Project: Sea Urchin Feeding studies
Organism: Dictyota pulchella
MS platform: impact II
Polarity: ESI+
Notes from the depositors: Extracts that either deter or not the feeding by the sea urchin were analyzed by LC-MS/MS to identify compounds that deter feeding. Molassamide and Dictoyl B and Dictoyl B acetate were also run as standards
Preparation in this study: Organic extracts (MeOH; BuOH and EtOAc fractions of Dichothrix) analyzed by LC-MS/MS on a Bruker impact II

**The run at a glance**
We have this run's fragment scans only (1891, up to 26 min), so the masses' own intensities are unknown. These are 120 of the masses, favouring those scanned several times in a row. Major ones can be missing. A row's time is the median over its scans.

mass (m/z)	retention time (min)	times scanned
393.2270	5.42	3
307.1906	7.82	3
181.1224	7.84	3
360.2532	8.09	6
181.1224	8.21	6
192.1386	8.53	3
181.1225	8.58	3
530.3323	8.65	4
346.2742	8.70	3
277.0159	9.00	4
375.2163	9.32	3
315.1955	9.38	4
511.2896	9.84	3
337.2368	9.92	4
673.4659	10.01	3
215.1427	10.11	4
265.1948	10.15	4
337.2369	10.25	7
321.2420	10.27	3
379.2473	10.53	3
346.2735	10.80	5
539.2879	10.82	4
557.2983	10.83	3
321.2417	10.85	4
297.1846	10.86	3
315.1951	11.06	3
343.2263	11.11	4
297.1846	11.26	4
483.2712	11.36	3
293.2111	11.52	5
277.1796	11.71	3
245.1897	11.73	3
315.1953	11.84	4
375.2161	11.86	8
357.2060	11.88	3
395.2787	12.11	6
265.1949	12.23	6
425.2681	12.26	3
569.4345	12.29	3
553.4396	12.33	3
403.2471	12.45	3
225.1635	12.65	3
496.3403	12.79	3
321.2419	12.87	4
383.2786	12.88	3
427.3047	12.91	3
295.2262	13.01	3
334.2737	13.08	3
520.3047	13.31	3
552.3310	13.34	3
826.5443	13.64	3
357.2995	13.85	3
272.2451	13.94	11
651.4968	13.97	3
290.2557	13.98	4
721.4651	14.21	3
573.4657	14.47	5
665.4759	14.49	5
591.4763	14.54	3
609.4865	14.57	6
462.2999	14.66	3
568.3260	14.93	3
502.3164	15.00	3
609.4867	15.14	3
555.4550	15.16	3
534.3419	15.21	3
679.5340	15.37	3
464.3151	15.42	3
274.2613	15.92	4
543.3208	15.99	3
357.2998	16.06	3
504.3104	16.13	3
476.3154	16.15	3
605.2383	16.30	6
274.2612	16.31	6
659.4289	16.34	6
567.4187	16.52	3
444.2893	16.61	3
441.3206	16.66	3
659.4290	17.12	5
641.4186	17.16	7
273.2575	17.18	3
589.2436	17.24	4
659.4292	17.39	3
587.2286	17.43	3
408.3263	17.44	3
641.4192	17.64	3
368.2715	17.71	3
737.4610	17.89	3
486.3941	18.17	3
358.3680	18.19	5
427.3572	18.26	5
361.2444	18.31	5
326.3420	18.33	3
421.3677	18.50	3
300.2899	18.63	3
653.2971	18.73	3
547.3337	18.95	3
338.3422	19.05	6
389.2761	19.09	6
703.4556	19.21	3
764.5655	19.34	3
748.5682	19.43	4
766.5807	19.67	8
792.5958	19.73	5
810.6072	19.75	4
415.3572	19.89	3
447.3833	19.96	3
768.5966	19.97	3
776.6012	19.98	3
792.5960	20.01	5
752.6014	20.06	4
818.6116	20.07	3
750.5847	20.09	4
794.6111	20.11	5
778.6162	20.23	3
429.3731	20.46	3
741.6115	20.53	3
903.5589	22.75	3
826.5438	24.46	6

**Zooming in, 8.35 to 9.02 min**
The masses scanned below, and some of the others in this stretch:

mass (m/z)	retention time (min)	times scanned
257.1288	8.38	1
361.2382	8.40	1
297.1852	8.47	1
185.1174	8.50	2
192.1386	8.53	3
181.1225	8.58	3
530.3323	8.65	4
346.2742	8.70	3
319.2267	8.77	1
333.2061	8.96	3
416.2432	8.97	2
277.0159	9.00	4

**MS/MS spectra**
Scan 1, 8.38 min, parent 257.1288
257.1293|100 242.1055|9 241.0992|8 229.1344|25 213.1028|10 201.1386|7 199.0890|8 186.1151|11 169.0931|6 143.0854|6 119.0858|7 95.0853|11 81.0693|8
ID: Mass differences fit CO to 229.1344. Low-mass fragments fit 143.0854 C11H11+, 119.0858 C9H11+, 95.0853 C7H11+, 81.0693 C6H9+. No confident formula. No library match.

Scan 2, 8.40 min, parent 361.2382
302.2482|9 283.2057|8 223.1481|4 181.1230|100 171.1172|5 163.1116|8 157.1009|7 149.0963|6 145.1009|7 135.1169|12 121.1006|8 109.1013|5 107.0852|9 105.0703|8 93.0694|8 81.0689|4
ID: The ion is C22H33O4+.

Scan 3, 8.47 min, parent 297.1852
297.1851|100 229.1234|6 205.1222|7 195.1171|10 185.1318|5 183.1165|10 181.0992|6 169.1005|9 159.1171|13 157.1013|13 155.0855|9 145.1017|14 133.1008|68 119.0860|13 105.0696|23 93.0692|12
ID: The ion is C20H25O2+.
Annotated peaks:
- 93.0692 = C7H9+
- 105.0696 = C8H9+
- 119.0860 = C9H11+
- 155.0855 = C12H11+
- 195.1171 = C15H15+
- 205.1222 = C13H17O2+
- 297.1851 = C20H25O2+ precursor

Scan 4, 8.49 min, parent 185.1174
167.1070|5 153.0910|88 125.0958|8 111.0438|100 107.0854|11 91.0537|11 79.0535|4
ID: The ion is C10H17O3+.
Annotated peaks:
- 79.0535 = C6H7+
- 91.0537 = C7H7+
- 107.0854 = C8H11+
- 111.0438 = C6H7O2+
- 125.0958 = C8H13O+
- 153.0910 = C9H13O2+
- 167.1070 = C10H15O2+

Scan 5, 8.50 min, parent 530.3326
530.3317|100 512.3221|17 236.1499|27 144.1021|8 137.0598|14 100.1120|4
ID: Mass differences fit H2O to 512.3221. Low-mass fragments fit 144.1021 C7H14NO2+, 137.0598 C8H9O2+, 100.1120 C6H14N+. No confident formula. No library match.

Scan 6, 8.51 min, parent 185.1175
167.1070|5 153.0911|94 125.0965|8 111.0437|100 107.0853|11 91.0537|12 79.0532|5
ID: Likely formula C10H16O3 ([M+H]+, ion C10H17O3+).
Annotated peaks:
- 79.0532 = C6H7+
- 91.0537 = C7H7+
- 107.0853 = C8H11+
- 111.0437 = C6H7O2+
- 125.0965 = C8H13O+
- 153.0911 = C9H13O2+
- 167.1070 = C10H15O2+

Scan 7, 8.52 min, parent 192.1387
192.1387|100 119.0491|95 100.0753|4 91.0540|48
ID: The ion is C12H18NO+. Class: Benzene and substituted derivatives.
Annotated peaks:
- 91.0540 = C7H7+
- 100.0753 = C5H10NO+
- 119.0491 = C8H7O+
- 192.1387 = C12H18NO+ precursor

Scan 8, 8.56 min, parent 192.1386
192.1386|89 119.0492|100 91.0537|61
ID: The ion is C12H18NO+. Class: Benzene and substituted derivatives.
Annotated peaks:
- 91.0537 = C7H7+
- 119.0492 = C8H7O+
- 192.1386 = C12H18NO+ precursor

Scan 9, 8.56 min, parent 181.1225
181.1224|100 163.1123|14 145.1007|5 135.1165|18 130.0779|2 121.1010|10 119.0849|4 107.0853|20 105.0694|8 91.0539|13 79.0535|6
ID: [M+H]+ of C11H16O2. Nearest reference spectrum Dihydroactinidiolide, CC1(C)CCCC2(C)OC(=O)C=C12; the fit is partial, so an isomer is as likely. (Benzofurans).
Annotated peaks:
- 79.0535 = C6H7+
- 91.0539 = C7H7+
- 105.0694 = C8H9+
- 107.0853 = C8H11+
- 119.0849 = C9H11+
- 163.1123 = C11H15O+
- 181.1224 = C11H17O2+ precursor

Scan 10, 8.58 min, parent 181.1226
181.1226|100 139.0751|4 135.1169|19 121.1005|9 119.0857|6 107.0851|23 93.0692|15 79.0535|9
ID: Likely formula C11H16O2 ([M+H]+, ion C11H17O2+).
Annotated peaks:
- 79.0535 = C6H7+
- 93.0692 = C7H9+
- 107.0851 = C8H11+
- 119.0857 = C9H11+
- 139.0751 = C8H11O2+
- 181.1226 = C11H17O2+ precursor
Structure candidates for C11H16O2 [M+H]+, most likely first:
- Dihydroactinidiolide, CC1(C)CCCC2(C)OC(=O)C=C12: 0.12
- 1-adamantanecarboxylic-acid, O=C(O)C12CC3CC(CC(C3)C1)C2: 0.05
- Myrtenyl formate, CC1(C)C2CC=C(COC=O)C1C2: 0.05
- not listed: 0.78

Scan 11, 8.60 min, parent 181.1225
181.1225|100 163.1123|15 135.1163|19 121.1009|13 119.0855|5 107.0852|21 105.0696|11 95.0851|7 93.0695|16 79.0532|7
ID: [M+H]+ of C11H16O2, probably Dihydroactinidiolide, CC1(C)CCCC2(C)OC(=O)C=C12. Class: Benzofurans.
Annotated peaks:
- 79.0532 = C6H7+
- 93.0695 = C7H9+
- 95.0851 = C7H11+
- 105.0696 = C8H9+
- 107.0852 = C8H11+
- 119.0855 = C9H11+
- 163.1123 = C11H15O+
- 181.1225 = C11H17O2+ precursor
Structure candidates for C11H16O2 [M+H]+, most likely first:
- Dihydroactinidiolide, CC1(C)CCCC2(C)OC(=O)C=C12: 0.80
- not listed: 0.20

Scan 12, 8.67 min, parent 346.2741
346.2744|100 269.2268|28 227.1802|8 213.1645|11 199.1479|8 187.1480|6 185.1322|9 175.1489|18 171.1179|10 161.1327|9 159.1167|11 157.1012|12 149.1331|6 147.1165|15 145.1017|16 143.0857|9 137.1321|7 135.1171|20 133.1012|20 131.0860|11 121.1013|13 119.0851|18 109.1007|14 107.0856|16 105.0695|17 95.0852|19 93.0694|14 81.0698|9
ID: The ion is C22H36NO2+.
Annotated peaks:
- 81.0698 = C6H9+
- 93.0694 = C7H9+
- 95.0852 = C7H11+
- 105.0695 = C8H9+
- 107.0856 = C8H11+
- 109.1007 = C8H13+
- 119.0851 = C9H11+
- 137.1321 = C10H17+
- 143.0857 = C11H11+
- 161.1327 = C12H17+
- 187.1480 = C14H19+
- 199.1479 = C15H19+
- 269.2268 = C20H29+
- 346.2744 = C22H36NO2+ precursor

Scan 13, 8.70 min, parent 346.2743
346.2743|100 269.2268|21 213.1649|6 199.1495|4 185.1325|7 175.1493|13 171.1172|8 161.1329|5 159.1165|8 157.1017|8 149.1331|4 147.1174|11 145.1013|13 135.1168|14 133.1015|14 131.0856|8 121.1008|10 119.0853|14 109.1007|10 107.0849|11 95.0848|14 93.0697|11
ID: The ion is C22H36NO2+.
Annotated peaks:
- 93.0697 = C7H9+
- 95.0848 = C7H11+
- 107.0849 = C8H11+
- 109.1007 = C8H13+
- 119.0853 = C9H11+
- 161.1329 = C12H17+
- 269.2268 = C20H29+
- 346.2743 = C22H36NO2+ precursor

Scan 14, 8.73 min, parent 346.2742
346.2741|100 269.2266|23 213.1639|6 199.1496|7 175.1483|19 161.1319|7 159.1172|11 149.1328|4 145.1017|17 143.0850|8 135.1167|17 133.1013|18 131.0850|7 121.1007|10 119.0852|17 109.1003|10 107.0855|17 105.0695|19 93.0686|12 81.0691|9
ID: The ion is C22H36NO2+.
Annotated peaks:
- 81.0691 = C6H9+
- 93.0686 = C7H9+
- 105.0695 = C8H9+
- 107.0855 = C8H11+
- 109.1003 = C8H13+
- 119.0852 = C9H11+
- 143.0850 = C11H11+
- 149.1328 = C11H17+
- 161.1319 = C12H17+
- 175.1483 = C13H19+
- 213.1639 = C16H21+
- 269.2266 = C20H29+
- 346.2741 = C22H36NO2+ precursor

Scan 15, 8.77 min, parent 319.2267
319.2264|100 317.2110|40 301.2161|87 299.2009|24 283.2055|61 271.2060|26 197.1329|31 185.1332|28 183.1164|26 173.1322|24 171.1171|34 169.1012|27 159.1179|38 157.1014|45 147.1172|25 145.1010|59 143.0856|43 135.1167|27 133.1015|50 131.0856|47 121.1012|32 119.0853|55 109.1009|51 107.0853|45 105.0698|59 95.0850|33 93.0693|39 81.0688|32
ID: The ion is C20H31O3+.
Annotated peaks:
- 81.0688 = C6H9+
- 93.0693 = C7H9+
- 95.0850 = C7H11+
- 105.0698 = C8H9+
- 107.0853 = C8H11+
- 109.1009 = C8H13+
- 119.0853 = C9H11+
- 143.0856 = C11H11+
- 271.2060 = C19H27O+
- 283.2055 = C20H27O+
- 301.2161 = C20H29O2+
- 319.2264 = C20H31O3+ precursor

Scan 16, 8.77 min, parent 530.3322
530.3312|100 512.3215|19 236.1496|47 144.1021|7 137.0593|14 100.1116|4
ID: Ion C27H48NO9+; neutral C27H47NO9, RDBE 5; structure open.
Annotated peaks:
- 100.1116 = C6H14N+
- 137.0593 = C8H9O2+
- 144.1021 = C7H14NO2+
- 236.1496 = C10H22NO5+
- 512.3215 = C27H46NO8+
- 530.3312 = C27H48NO9+ precursor

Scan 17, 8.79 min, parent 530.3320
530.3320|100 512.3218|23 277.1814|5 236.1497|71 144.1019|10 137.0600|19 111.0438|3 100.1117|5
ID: Tentative composition C27H48NO9+.

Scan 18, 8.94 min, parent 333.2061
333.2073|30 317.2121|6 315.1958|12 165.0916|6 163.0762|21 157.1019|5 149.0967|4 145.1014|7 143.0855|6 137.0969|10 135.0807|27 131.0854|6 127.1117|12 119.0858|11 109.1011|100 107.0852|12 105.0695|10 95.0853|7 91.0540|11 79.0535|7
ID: The ion is C20H29O4+.
Annotated peaks:
- 79.0535 = C6H7+
- 91.0540 = C7H7+
- 95.0853 = C7H11+
- 105.0695 = C8H9+
- 107.0852 = C8H11+
- 109.1011 = C8H13+
- 119.0858 = C9H11+
- 127.1117 = C8H15O+
- 135.0807 = C9H11O+
- 143.0855 = C11H11+
- 315.1958 = C20H27O3+
- 333.2073 = C20H29O4+ precursor

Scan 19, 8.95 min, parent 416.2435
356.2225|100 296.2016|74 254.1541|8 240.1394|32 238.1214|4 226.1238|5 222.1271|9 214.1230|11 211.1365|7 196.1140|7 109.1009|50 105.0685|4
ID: Tentative composition C24H34NO5+. Class: Prenol lipids.
Annotated peaks:
- 109.1009 = C8H13+
- 222.1271 = C16H16N+
- 238.1214 = C16H16NO+
- 254.1541 = C17H20NO+
- 356.2225 = C22H30NO3+

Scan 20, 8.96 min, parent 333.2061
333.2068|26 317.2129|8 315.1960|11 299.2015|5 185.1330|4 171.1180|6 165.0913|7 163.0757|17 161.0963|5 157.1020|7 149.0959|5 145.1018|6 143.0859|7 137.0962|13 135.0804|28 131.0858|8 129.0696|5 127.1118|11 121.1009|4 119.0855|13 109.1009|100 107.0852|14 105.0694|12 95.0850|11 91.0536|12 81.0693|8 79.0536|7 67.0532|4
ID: The ion is C20H29O4+.
Annotated peaks:
- 67.0532 = C5H7+
- 79.0536 = C6H7+
- 81.0693 = C6H9+
- 91.0536 = C7H7+
- 95.0850 = C7H11+
- 105.0694 = C8H9+
- 107.0852 = C8H11+
- 109.1009 = C8H13+
- 119.0855 = C9H11+
- 127.1118 = C8H15O+
- 129.0696 = C10H9+
- 135.0804 = C9H11O+
- 137.0962 = C9H13O+
- 143.0859 = C11H11+
- 149.0959 = C10H13O+
- 161.0963 = C11H13O+
- 163.0757 = C10H11O2+
- 165.0913 = C10H13O2+
- 315.1960 = C20H27O3+
- 333.2068 = C20H29O4+ precursor

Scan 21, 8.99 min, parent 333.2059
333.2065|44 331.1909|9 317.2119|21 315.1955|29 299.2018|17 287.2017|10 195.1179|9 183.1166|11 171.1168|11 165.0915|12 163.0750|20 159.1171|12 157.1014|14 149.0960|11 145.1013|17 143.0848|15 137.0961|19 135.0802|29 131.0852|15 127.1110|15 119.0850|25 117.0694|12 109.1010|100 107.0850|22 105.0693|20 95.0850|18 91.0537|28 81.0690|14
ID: The ion is C20H29O4+.
Annotated peaks:
- 81.0690 = C6H9+
- 91.0537 = C7H7+
- 95.0850 = C7H11+
- 105.0693 = C8H9+
- 107.0850 = C8H11+
- 109.1010 = C8H13+
- 117.0694 = C9H9+
- 119.0850 = C9H11+
- 127.1110 = C8H15O+
- 135.0802 = C9H11O+
- 137.0961 = C9H13O+
- 143.0848 = C11H11+
- 149.0960 = C10H13O+
- 163.0750 = C10H11O2+
- 165.0915 = C10H13O2+
- 315.1955 = C20H27O3+
- 333.2065 = C20H29O4+ precursor

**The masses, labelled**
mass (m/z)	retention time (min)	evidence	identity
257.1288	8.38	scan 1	not assigned
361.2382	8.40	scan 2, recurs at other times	probably C22H33O4+ (perhaps background, or a peak's tail)
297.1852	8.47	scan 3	C20H25O2+
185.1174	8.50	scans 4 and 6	probably C10H16O3 [M+H]+
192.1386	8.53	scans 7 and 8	C12H18NO+
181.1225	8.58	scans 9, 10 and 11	likely Dihydroactinidiolide, C11H16O2 [M+H]+
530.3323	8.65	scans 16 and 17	C27H48NO9+
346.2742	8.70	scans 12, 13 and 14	C22H36NO2+
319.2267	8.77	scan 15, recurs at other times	C20H31O3+ (perhaps background, or a peak's tail)
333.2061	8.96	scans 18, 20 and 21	C20H29O4+
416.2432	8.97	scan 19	tentatively C24H34NO5+
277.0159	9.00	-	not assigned